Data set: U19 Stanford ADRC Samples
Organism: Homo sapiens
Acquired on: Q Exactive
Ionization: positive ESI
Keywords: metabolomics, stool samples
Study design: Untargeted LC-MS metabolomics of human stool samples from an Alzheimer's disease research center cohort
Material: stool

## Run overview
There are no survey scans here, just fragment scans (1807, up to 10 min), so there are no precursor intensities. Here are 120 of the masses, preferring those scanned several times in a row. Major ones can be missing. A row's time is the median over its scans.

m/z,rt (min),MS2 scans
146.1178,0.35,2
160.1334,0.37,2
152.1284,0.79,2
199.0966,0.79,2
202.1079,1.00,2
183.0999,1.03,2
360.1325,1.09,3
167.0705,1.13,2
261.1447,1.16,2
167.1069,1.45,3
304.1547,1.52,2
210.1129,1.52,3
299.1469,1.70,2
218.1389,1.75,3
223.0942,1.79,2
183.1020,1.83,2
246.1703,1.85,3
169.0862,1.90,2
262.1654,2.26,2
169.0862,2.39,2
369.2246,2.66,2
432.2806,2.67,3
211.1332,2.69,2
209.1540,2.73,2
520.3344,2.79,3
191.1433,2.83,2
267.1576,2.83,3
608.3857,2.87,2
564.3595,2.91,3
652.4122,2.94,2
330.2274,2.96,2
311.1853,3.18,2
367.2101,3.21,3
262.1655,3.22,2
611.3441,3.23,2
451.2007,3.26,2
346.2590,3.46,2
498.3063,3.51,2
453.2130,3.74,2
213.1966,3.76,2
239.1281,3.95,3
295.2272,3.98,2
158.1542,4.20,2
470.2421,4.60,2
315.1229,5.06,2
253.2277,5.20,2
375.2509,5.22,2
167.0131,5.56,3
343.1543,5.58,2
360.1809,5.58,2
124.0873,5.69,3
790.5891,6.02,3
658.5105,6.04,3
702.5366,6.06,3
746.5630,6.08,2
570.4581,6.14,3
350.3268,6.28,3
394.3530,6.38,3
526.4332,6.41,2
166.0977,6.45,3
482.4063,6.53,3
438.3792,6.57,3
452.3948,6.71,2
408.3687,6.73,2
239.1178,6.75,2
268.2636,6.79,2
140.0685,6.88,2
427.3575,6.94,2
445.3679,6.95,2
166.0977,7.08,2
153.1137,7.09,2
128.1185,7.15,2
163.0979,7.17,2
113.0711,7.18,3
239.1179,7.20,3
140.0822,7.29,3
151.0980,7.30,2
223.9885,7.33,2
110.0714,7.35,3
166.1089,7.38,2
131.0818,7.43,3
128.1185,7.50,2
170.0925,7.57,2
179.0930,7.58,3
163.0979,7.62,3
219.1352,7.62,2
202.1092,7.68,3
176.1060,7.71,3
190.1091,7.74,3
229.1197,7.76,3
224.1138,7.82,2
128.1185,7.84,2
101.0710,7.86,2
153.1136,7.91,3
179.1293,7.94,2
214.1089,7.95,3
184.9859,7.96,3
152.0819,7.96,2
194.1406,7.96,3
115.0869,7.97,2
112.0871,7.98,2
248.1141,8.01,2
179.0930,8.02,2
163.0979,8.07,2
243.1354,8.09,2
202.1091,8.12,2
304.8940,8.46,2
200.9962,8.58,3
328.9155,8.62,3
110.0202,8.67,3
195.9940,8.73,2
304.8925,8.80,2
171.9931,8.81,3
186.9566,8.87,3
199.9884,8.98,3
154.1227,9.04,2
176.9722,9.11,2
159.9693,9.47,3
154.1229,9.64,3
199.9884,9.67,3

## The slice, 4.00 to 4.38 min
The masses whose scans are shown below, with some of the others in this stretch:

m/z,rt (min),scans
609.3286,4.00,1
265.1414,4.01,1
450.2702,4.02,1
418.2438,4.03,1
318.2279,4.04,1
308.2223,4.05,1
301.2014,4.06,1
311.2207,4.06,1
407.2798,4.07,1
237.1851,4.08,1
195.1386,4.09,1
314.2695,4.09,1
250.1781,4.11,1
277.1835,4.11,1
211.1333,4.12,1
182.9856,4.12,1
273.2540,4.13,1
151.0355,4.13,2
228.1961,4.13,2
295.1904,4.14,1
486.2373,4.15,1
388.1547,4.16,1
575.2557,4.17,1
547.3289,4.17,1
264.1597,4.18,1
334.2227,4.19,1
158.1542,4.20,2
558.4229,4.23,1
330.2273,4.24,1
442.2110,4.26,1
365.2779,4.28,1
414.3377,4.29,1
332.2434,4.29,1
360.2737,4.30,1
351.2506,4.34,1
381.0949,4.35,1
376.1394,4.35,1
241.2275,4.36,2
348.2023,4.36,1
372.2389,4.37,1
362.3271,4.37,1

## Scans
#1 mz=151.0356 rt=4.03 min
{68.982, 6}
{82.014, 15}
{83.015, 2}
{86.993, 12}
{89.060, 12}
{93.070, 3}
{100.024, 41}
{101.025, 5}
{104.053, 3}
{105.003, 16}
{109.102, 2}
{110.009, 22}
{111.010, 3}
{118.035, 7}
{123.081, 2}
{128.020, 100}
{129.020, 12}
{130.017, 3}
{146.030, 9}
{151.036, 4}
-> Reads as magnesium adduct ion (MgC5H7N2O2+). Confidence 0.79.

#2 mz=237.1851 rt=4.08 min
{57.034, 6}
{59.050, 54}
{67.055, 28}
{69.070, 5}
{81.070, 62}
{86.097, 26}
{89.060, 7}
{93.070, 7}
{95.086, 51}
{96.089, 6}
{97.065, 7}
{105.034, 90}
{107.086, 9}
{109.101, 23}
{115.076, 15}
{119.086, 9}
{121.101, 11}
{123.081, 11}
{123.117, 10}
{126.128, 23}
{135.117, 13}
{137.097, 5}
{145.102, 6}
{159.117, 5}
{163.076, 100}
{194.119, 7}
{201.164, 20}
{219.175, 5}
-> Precursor loses 2 H2O to 201.164. Fragments with one fitting formula: 137.097 C9H13O+, 135.117 C10H15+, 123.117 C9H15+, 123.081 C8H11O+, 121.101 C9H13+, 119.086 C9H11+, 115.076 C6H11O2+, 109.101 C8H13+, 107.086 C8H11+, 97.065 C6H9O+, 95.086 C7H11+, 93.070 C7H9+, 89.060 C4H9O2+, 86.097 C5H12N+, 81.070 C6H9+, 69.070 C5H9+, 67.055 C5H7+, 59.050 C3H7O+, 57.034 C3H5O+. Commonly read as 86.097 (leucine or isoleucine immonium), though other structures fit.

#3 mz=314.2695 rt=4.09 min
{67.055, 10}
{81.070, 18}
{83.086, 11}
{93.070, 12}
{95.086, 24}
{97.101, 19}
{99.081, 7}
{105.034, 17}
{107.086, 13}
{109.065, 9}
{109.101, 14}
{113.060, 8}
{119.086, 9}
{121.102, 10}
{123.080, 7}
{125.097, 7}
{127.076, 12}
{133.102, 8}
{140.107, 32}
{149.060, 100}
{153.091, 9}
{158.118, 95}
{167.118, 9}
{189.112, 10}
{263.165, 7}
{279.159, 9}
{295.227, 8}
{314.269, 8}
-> Ion C18H36NO3+, likely [M+H]+ of C18H35NO3; structure open. Confidence 0.74.
Peak formulas, by exact mass:
- 67.055 C5H7+
- 81.070 C6H9+
- 83.086 C6H11+
- 93.070 C7H9+
- 95.086 C7H11+
- 97.101 C7H13+
- 99.081 C6H11O+
- 105.034 C7H5O+
- 107.086 C8H11+
- 109.065 C7H9O+
- 109.101 C8H13+
- 113.060 C6H9O2+
- 119.086 C9H11+
- 121.102 C9H13+
- 123.080 C8H11O+
- 125.097 C8H13O+
- 127.076 C7H11O2+
- 133.102 C10H13+
- 140.107 C8H14NO+
- 153.091 C9H13O2+
- 158.118 C8H16NO2+
- 314.269 precursor

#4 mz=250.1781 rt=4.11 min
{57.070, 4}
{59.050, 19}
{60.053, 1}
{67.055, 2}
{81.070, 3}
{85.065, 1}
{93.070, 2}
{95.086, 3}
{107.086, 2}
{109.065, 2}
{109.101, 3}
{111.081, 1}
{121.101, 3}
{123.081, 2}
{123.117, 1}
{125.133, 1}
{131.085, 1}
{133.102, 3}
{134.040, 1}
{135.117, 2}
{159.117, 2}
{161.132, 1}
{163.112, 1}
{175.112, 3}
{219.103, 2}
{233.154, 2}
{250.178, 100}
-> [M+Na]+ of C13H25NO2; a weak lead is 13-aminotridec-8-enoic acid, NCCCCC=CCCCCCCC(=O)O or something close to it. Confidence 0.62. Likely class: Fatty Acyls. Another ion of the same compound would help confirm this.
Peak formulas, by exact mass:
- 57.070 C4H9+
- 59.050 C3H7O+
- 67.055 C5H7+
- 81.070 C6H9+
- 85.065 C5H9O+
- 93.070 C7H9+
- 95.086 C7H11+
- 107.086 C8H11+
- 109.065 C7H9O+
- 109.101 C8H13+
- 111.081 C7H11O+
- 121.101 C9H13+
- 123.081 C8H11O+
- 123.117 C9H15+
- 125.133 C9H17+
- 131.085 C10H11+
- 133.102 C10H13+
- 135.117 C10H15+
- 159.117 C12H15+
- 161.132 C12H17+
- 163.112 C11H15O+
- 250.178 precursor

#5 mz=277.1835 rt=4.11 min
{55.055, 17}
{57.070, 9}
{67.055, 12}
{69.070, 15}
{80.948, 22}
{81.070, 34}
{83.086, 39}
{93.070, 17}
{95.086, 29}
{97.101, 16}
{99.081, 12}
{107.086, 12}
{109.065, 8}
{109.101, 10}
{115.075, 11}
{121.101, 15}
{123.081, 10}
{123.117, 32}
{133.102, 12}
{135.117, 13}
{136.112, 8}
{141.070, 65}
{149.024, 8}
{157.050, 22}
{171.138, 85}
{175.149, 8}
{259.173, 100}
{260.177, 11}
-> Ion C14H29O3S+, likely [M+H]+ of C14H28O3S; structure open. Confidence 0.81.
Peak formulas, by exact mass:
- 55.055 C4H7+
- 57.070 C4H9+
- 67.055 C5H7+
- 69.070 C5H9+
- 81.070 C6H9+
- 83.086 C6H11+
- 93.070 C7H9+
- 95.086 C7H11+
- 97.101 C7H13+
- 99.081 C6H11O+
- 107.086 C8H11+
- 109.065 C7H9O+
- 109.101 C8H13+
- 115.075 C6H11O2+
- 121.101 C9H13+
- 123.081 C8H11O+
- 123.117 C9H15+
- 133.102 C10H13+
- 135.117 C10H15+
- 171.138 C10H19O2+
- 175.149 C13H19+
- 259.173 C14H27O2S+

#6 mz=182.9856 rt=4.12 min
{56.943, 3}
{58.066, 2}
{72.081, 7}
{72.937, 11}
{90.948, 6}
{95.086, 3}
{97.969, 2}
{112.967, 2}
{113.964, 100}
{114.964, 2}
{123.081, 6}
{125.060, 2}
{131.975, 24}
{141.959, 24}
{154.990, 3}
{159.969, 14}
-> Reads as inorganic or metal-containing ion. Confidence 0.80.

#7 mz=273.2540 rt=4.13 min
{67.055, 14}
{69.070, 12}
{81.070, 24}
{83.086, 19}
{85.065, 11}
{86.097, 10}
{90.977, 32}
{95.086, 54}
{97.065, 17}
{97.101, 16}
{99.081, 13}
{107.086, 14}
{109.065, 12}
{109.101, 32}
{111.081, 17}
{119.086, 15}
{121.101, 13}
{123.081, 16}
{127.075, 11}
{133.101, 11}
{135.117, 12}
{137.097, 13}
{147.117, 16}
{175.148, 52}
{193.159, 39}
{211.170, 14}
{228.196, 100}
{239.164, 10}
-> Precursor loses C2H7N to 228.196. Fragments with one fitting formula: 109.101 C8H13+, 99.081 C6H11O+, 97.101 C7H13+, 95.086 C7H11+, 86.097 C5H12N+, 85.065 C5H9O+, 83.086 C6H11+, 81.070 C6H9+, 69.070 C5H9+, 67.055 C5H7+. Ranked ion formulas (unconfirmed): C15H33N2O2+ 0.19.

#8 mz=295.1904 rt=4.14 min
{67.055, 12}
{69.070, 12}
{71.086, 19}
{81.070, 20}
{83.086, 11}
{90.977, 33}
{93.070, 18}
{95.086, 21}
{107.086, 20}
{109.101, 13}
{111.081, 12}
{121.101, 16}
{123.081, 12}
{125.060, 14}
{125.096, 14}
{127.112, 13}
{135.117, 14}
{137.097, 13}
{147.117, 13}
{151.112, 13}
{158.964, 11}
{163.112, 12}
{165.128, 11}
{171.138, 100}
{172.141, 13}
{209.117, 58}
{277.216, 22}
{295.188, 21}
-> Ion C17H27O4+, likely [M+H]+ of C17H26O4; structure open. Confidence 0.77.
Peak formulas, by exact mass:
- 67.055 C5H7+
- 69.070 C5H9+
- 71.086 C5H11+
- 81.070 C6H9+
- 83.086 C6H11+
- 93.070 C7H9+
- 95.086 C7H11+
- 107.086 C8H11+
- 109.101 C8H13+
- 111.081 C7H11O+
- 121.101 C9H13+
- 123.081 C8H11O+
- 125.060 C7H9O2+
- 125.096 C8H13O+
- 127.112 C8H15O+
- 135.117 C10H15+
- 137.097 C9H13O+
- 147.117 C11H15+
- 151.112 C10H15O+
- 163.112 C11H15O+
- 165.128 C11H17O+
- 171.138 C10H19O2+
- 209.117 C12H17O3+
- 295.188 precursor

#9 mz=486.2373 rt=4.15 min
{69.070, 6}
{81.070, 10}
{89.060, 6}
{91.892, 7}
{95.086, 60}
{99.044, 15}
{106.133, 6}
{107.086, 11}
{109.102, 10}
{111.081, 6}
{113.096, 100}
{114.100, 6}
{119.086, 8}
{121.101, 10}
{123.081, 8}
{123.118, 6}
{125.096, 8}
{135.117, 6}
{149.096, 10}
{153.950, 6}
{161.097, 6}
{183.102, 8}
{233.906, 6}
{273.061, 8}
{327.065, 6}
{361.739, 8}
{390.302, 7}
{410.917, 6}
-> Fragments with one fitting formula: 149.096 C10H13O+, 135.117 C10H15+, 125.096 C8H13O+, 123.118 C9H15+, 123.081 C8H11O+, 121.101 C9H13+, 119.086 C9H11+, 113.096 C7H13O+, 111.081 C7H11O+, 109.102 C8H13+, 107.086 C8H11+, 99.044 C5H7O2+, 95.086 C7H11+, 89.060 C4H9O2+, 81.070 C6H9+, 69.070 C5H9+. Ranked ion formulas (unconfirmed): C20H40NO10S+ 0.18.

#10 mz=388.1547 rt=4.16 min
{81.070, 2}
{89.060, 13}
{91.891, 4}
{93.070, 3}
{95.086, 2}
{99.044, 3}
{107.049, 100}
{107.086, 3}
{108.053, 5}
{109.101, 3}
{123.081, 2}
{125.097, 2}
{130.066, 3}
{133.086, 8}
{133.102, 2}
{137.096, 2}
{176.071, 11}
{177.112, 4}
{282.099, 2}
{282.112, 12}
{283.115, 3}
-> Best ion formula, uncertain: C24H22NO4+. Confidence 0.73.
Peak formulas, by exact mass:
- 107.049 C7H7O+
- 176.071 C10H10NO2+
- 282.112 C17H16NO3+

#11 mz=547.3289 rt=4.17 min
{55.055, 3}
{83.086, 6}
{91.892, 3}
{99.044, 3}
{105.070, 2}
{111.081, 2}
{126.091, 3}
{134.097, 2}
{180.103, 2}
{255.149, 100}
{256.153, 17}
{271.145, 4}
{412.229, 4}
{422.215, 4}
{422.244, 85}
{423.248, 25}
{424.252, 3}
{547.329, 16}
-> Ion C32H43N4O4+, likely [M+H]+ of C32H42N4O4; structure open. Confidence 0.78.
Peak formulas, by exact mass:
- 83.086 C6H11+
- 255.149 C16H19N2O+
- 422.244 C25H32N3O3+
- 547.329 precursor

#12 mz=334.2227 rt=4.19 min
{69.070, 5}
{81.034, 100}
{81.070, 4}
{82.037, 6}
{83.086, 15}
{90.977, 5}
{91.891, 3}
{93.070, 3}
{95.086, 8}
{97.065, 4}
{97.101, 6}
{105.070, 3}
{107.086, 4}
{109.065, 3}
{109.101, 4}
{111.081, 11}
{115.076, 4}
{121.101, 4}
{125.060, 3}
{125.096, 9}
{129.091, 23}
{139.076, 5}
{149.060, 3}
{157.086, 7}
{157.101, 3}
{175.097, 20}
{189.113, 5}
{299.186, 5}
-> Ion C16H32NO6+, likely [M+NH4]+ of C16H28O6; structure open. Confidence 0.85.
Peak formulas, by exact mass:
- 69.070 C5H9+
- 81.034 C5H5O+
- 81.070 C6H9+
- 83.086 C6H11+
- 95.086 C7H11+
- 97.101 C7H13+
- 109.101 C8H13+
- 111.081 C7H11O+
- 125.096 C8H13O+
- 129.091 C7H13O2+
- 139.076 C8H11O2+
- 157.086 C8H13O3+
- 175.097 C8H15O4+
- 189.113 C9H17O4+
- 299.186 C16H27O5+

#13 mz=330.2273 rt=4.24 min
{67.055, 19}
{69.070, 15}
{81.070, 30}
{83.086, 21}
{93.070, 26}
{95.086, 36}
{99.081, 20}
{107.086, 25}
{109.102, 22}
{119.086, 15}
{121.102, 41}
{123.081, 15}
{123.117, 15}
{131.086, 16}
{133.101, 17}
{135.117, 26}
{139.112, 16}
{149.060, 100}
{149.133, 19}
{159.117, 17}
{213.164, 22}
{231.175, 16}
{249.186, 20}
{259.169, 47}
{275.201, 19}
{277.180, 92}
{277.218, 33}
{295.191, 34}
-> Ion C17H32NO5+, likely [M+NH4]+ of C17H28O5; structure open. Confidence 0.86.
Peak formulas, by exact mass:
- 67.055 C5H7+
- 69.070 C5H9+
- 81.070 C6H9+
- 83.086 C6H11+
- 93.070 C7H9+
- 95.086 C7H11+
- 99.081 C6H11O+
- 107.086 C8H11+
- 109.102 C8H13+
- 119.086 C9H11+
- 121.102 C9H13+
- 123.081 C8H11O+
- 123.117 C9H15+
- 131.086 C10H11+
- 133.101 C10H13+
- 135.117 C10H15+
- 139.112 C9H15O+
- 149.060 C9H9O2+
- 149.133 C11H17+
- 159.117 C12H15+
- 213.164 C16H21+
- 231.175 C16H23O+
- 249.186 C16H25O2+
- 259.169 C17H23O2+
- 277.180 C17H25O3+
- 295.191 C17H27O4+

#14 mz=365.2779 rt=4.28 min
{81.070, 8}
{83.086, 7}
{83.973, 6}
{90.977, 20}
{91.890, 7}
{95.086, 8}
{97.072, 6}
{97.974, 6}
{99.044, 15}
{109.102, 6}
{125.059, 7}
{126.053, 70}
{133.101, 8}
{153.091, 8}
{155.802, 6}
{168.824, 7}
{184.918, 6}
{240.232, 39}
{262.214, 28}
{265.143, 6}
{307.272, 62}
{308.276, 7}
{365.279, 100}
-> [M+Na]+ of C19H38N2O3; probably Lauramidopropyl betaine, CCCCCCCCCCCC(=O)NCCC[N+](C)(C)CC(=O)[O-] or a near isomer. Confidence 0.88.
Peak formulas, by exact mass:
- 81.070 C6H9+
- 83.086 C6H11+
- 95.086 C7H11+
- 99.044 C5H7O2+
- 109.102 C8H13+
- 125.059 C7H9O2+
- 126.053 C4H9NNaO2+
- 133.101 C10H13+
- 153.091 C9H13O2+
- 240.232 C15H30NO+
- 262.214 C15H29NNaO+
- 307.272 C17H36N2NaO+
- 365.279 precursor

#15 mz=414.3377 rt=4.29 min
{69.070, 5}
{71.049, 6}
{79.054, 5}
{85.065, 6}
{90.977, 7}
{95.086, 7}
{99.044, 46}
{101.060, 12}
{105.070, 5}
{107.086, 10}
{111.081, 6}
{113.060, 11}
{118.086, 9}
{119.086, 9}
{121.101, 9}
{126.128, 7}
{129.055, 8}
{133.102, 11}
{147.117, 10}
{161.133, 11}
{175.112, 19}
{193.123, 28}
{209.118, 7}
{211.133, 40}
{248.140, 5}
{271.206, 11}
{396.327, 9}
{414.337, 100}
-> Ion C27H44NO2+, likely [M+H]+ of C27H43NO2; structure open. Confidence 0.89. Likely class: Steroids and steroid derivatives.
Chance of each structure for C27H43NO2 [M+H]+:
- Solasodine, CC1CCC2(NC1)OC1CC3C4CC=C5CC(O)CCC5(C)C4CCC3(C)C1C2C: 15%
- CC1CCC2(NC1)OC1CC3C4CCC5CCC=C(O)C5(C)C4CCC3(C)C1C2C: 5%
- not listed: 80%
Peak formulas, by exact mass:
- 69.070 C5H9+
- 71.049 C4H7O+
- 79.054 C6H7+
- 85.065 C5H9O+
- 95.086 C7H11+
- 99.044 C5H7O2+
- 101.060 C5H9O2+
- 105.070 C8H9+
- 107.086 C8H11+
- 111.081 C7H11O+
- 113.060 C6H9O2+
- 118.086 C5H12NO2+
- 119.086 C9H11+
- 121.101 C9H13+
- 126.128 C8H16N+
- 133.102 C10H13+
- 147.117 C11H15+
- 161.133 C12H17+
- 175.112 C12H15O+
- 193.123 C12H17O2+
- 271.206 C19H27O+
- 396.327 C27H42NO+
- 414.337 precursor

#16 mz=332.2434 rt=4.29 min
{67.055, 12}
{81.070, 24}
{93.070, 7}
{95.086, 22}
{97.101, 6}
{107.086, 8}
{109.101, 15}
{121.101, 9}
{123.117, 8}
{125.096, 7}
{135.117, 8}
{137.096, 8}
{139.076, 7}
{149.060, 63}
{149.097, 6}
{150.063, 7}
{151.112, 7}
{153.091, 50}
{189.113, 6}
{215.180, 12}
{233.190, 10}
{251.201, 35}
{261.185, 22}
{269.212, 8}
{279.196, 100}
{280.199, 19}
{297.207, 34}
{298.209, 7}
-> [M+NH4]+ of C17H30O5; a weak lead is 5-oxoheptadecanedioic acid, O=C(O)CCCCCCCCCCCC(=O)CCCC(=O)O or something close to it. Confidence 0.52.
Peak formulas, by exact mass:
- 67.055 C5H7+
- 81.070 C6H9+
- 93.070 C7H9+
- 95.086 C7H11+
- 97.101 C7H13+
- 107.086 C8H11+
- 109.101 C8H13+
- 121.101 C9H13+
- 123.117 C9H15+
- 125.096 C8H13O+
- 135.117 C10H15+
- 137.096 C9H13O+
- 139.076 C8H11O2+
- 149.060 C9H9O2+
- 149.097 C10H13O+
- 151.112 C10H15O+
- 153.091 C9H13O2+
- 189.113 C9H17O4+
- 215.180 C16H23+
- 233.190 C16H25O+
- 251.201 C16H27O2+
- 261.185 C17H25O2+
- 269.212 C16H29O3+
- 279.196 C17H27O3+
- 297.207 C17H29O4+

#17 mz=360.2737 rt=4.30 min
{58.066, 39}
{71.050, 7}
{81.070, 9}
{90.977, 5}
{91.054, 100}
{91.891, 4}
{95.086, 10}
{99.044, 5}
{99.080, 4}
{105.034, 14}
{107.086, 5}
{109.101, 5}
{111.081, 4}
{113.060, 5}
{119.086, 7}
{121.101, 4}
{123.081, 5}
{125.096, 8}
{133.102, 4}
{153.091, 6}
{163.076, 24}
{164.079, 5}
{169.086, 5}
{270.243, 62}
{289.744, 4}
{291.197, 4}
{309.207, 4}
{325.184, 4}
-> Fragments with one fitting formula: 125.096 C8H13O+, 123.081 C8H11O+, 119.086 C9H11+, 107.086 C8H11+, 99.044 C5H7O2+, 95.086 C7H11+, 91.054 C7H7+, 81.070 C6H9+, 71.050 C4H7O+, 58.066 C3H8N+. Commonly read as 91.054 (benzyl or tropylium), though other structures fit. Ranked ion formulas (unconfirmed): C19H38NO5+ 0.42.

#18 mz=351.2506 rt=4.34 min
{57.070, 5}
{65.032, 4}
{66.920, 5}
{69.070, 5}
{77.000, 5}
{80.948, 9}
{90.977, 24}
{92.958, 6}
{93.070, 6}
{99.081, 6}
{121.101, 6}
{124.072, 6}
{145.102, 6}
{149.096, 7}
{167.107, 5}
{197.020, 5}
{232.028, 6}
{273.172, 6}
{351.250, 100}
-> Fragments with one fitting formula: 149.096 C10H13O+, 145.102 C11H13+, 121.101 C9H13+, 99.081 C6H11O+, 93.070 C7H9+, 69.070 C5H9+, 57.070 C4H9+.

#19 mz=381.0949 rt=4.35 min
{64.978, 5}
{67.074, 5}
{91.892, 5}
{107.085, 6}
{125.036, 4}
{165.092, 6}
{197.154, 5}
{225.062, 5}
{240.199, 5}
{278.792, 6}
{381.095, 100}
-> Best ion formula, uncertain: C19H18NaO7+. Another ion of the same compound would help confirm this.

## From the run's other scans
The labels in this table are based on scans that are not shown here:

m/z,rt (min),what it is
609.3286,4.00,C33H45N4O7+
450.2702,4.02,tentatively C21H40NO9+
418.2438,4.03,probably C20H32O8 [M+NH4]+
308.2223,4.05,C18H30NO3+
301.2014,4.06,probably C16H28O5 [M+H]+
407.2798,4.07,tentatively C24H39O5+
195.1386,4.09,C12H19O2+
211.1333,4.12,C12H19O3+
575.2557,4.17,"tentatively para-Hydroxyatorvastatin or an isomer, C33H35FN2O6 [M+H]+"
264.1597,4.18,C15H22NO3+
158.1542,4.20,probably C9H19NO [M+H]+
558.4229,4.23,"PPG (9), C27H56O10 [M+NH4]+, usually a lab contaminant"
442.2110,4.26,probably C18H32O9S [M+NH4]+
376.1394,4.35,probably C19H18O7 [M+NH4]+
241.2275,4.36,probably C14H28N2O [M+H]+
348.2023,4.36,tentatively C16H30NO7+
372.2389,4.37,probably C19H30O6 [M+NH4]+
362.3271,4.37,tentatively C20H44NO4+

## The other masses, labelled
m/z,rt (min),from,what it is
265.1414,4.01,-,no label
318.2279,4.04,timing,probably [M+NH4]+ of the molecule that gives 301.2014 (C16H28O5)
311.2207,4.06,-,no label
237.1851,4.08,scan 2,no label
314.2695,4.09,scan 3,probably C18H35NO3 [M+H]+
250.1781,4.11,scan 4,"tentatively 13-aminotridec-8-enoic acid or an isomer, C13H25NO2 [M+Na]+"
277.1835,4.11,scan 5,probably C14H28O3S [M+H]+
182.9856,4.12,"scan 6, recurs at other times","probably an inorganic or metal-containing ion (perhaps background, or a peak's tail)"
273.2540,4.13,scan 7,no label
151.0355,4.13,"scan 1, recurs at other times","probably a magnesium adduct ion (perhaps background, or a peak's tail)"
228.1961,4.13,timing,probably [M+H]+ of the molecule that gives 250.1781 (tentatively 13-aminotridec-8-enoic acid or an isomer)
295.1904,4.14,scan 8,probably C17H26O4 [M+H]+
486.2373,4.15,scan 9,no label
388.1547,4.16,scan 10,tentatively C24H22NO4+
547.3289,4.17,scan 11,probably C32H42N4O4 [M+H]+
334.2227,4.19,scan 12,probably C16H28O6 [M+NH4]+
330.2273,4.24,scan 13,probably C17H28O5 [M+NH4]+
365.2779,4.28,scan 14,"likely Lauramidopropyl betaine or an isomer, C19H38N2O3 [M+Na]+, usually a lab contaminant"
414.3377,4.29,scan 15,probably C27H43NO2 [M+H]+
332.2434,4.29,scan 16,"tentatively 5-oxoheptadecanedioic acid or an isomer, C17H30O5 [M+NH4]+"
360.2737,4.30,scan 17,no label
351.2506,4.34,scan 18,no label
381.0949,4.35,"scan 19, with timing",probably [M+Na]+ of the molecule that gives 376.1394 (C19H18O7)

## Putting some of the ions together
- At 4.06 min, 2 masses probably come from one molecule, C16H28O5: 301.2014 [M+H]+ and 318.2279 [M+NH4]+.
- At 4.11 min, 2 masses probably come from one molecule, tentatively 13-aminotridec-8-enoic acid or an isomer (C13H25NO2): 250.1781 [M+Na]+ and 228.1961 [M+H]+.
- At 4.35 min, 2 masses probably come from one molecule, C19H18O7: 376.1394 [M+NH4]+ and 381.0949 [M+Na]+.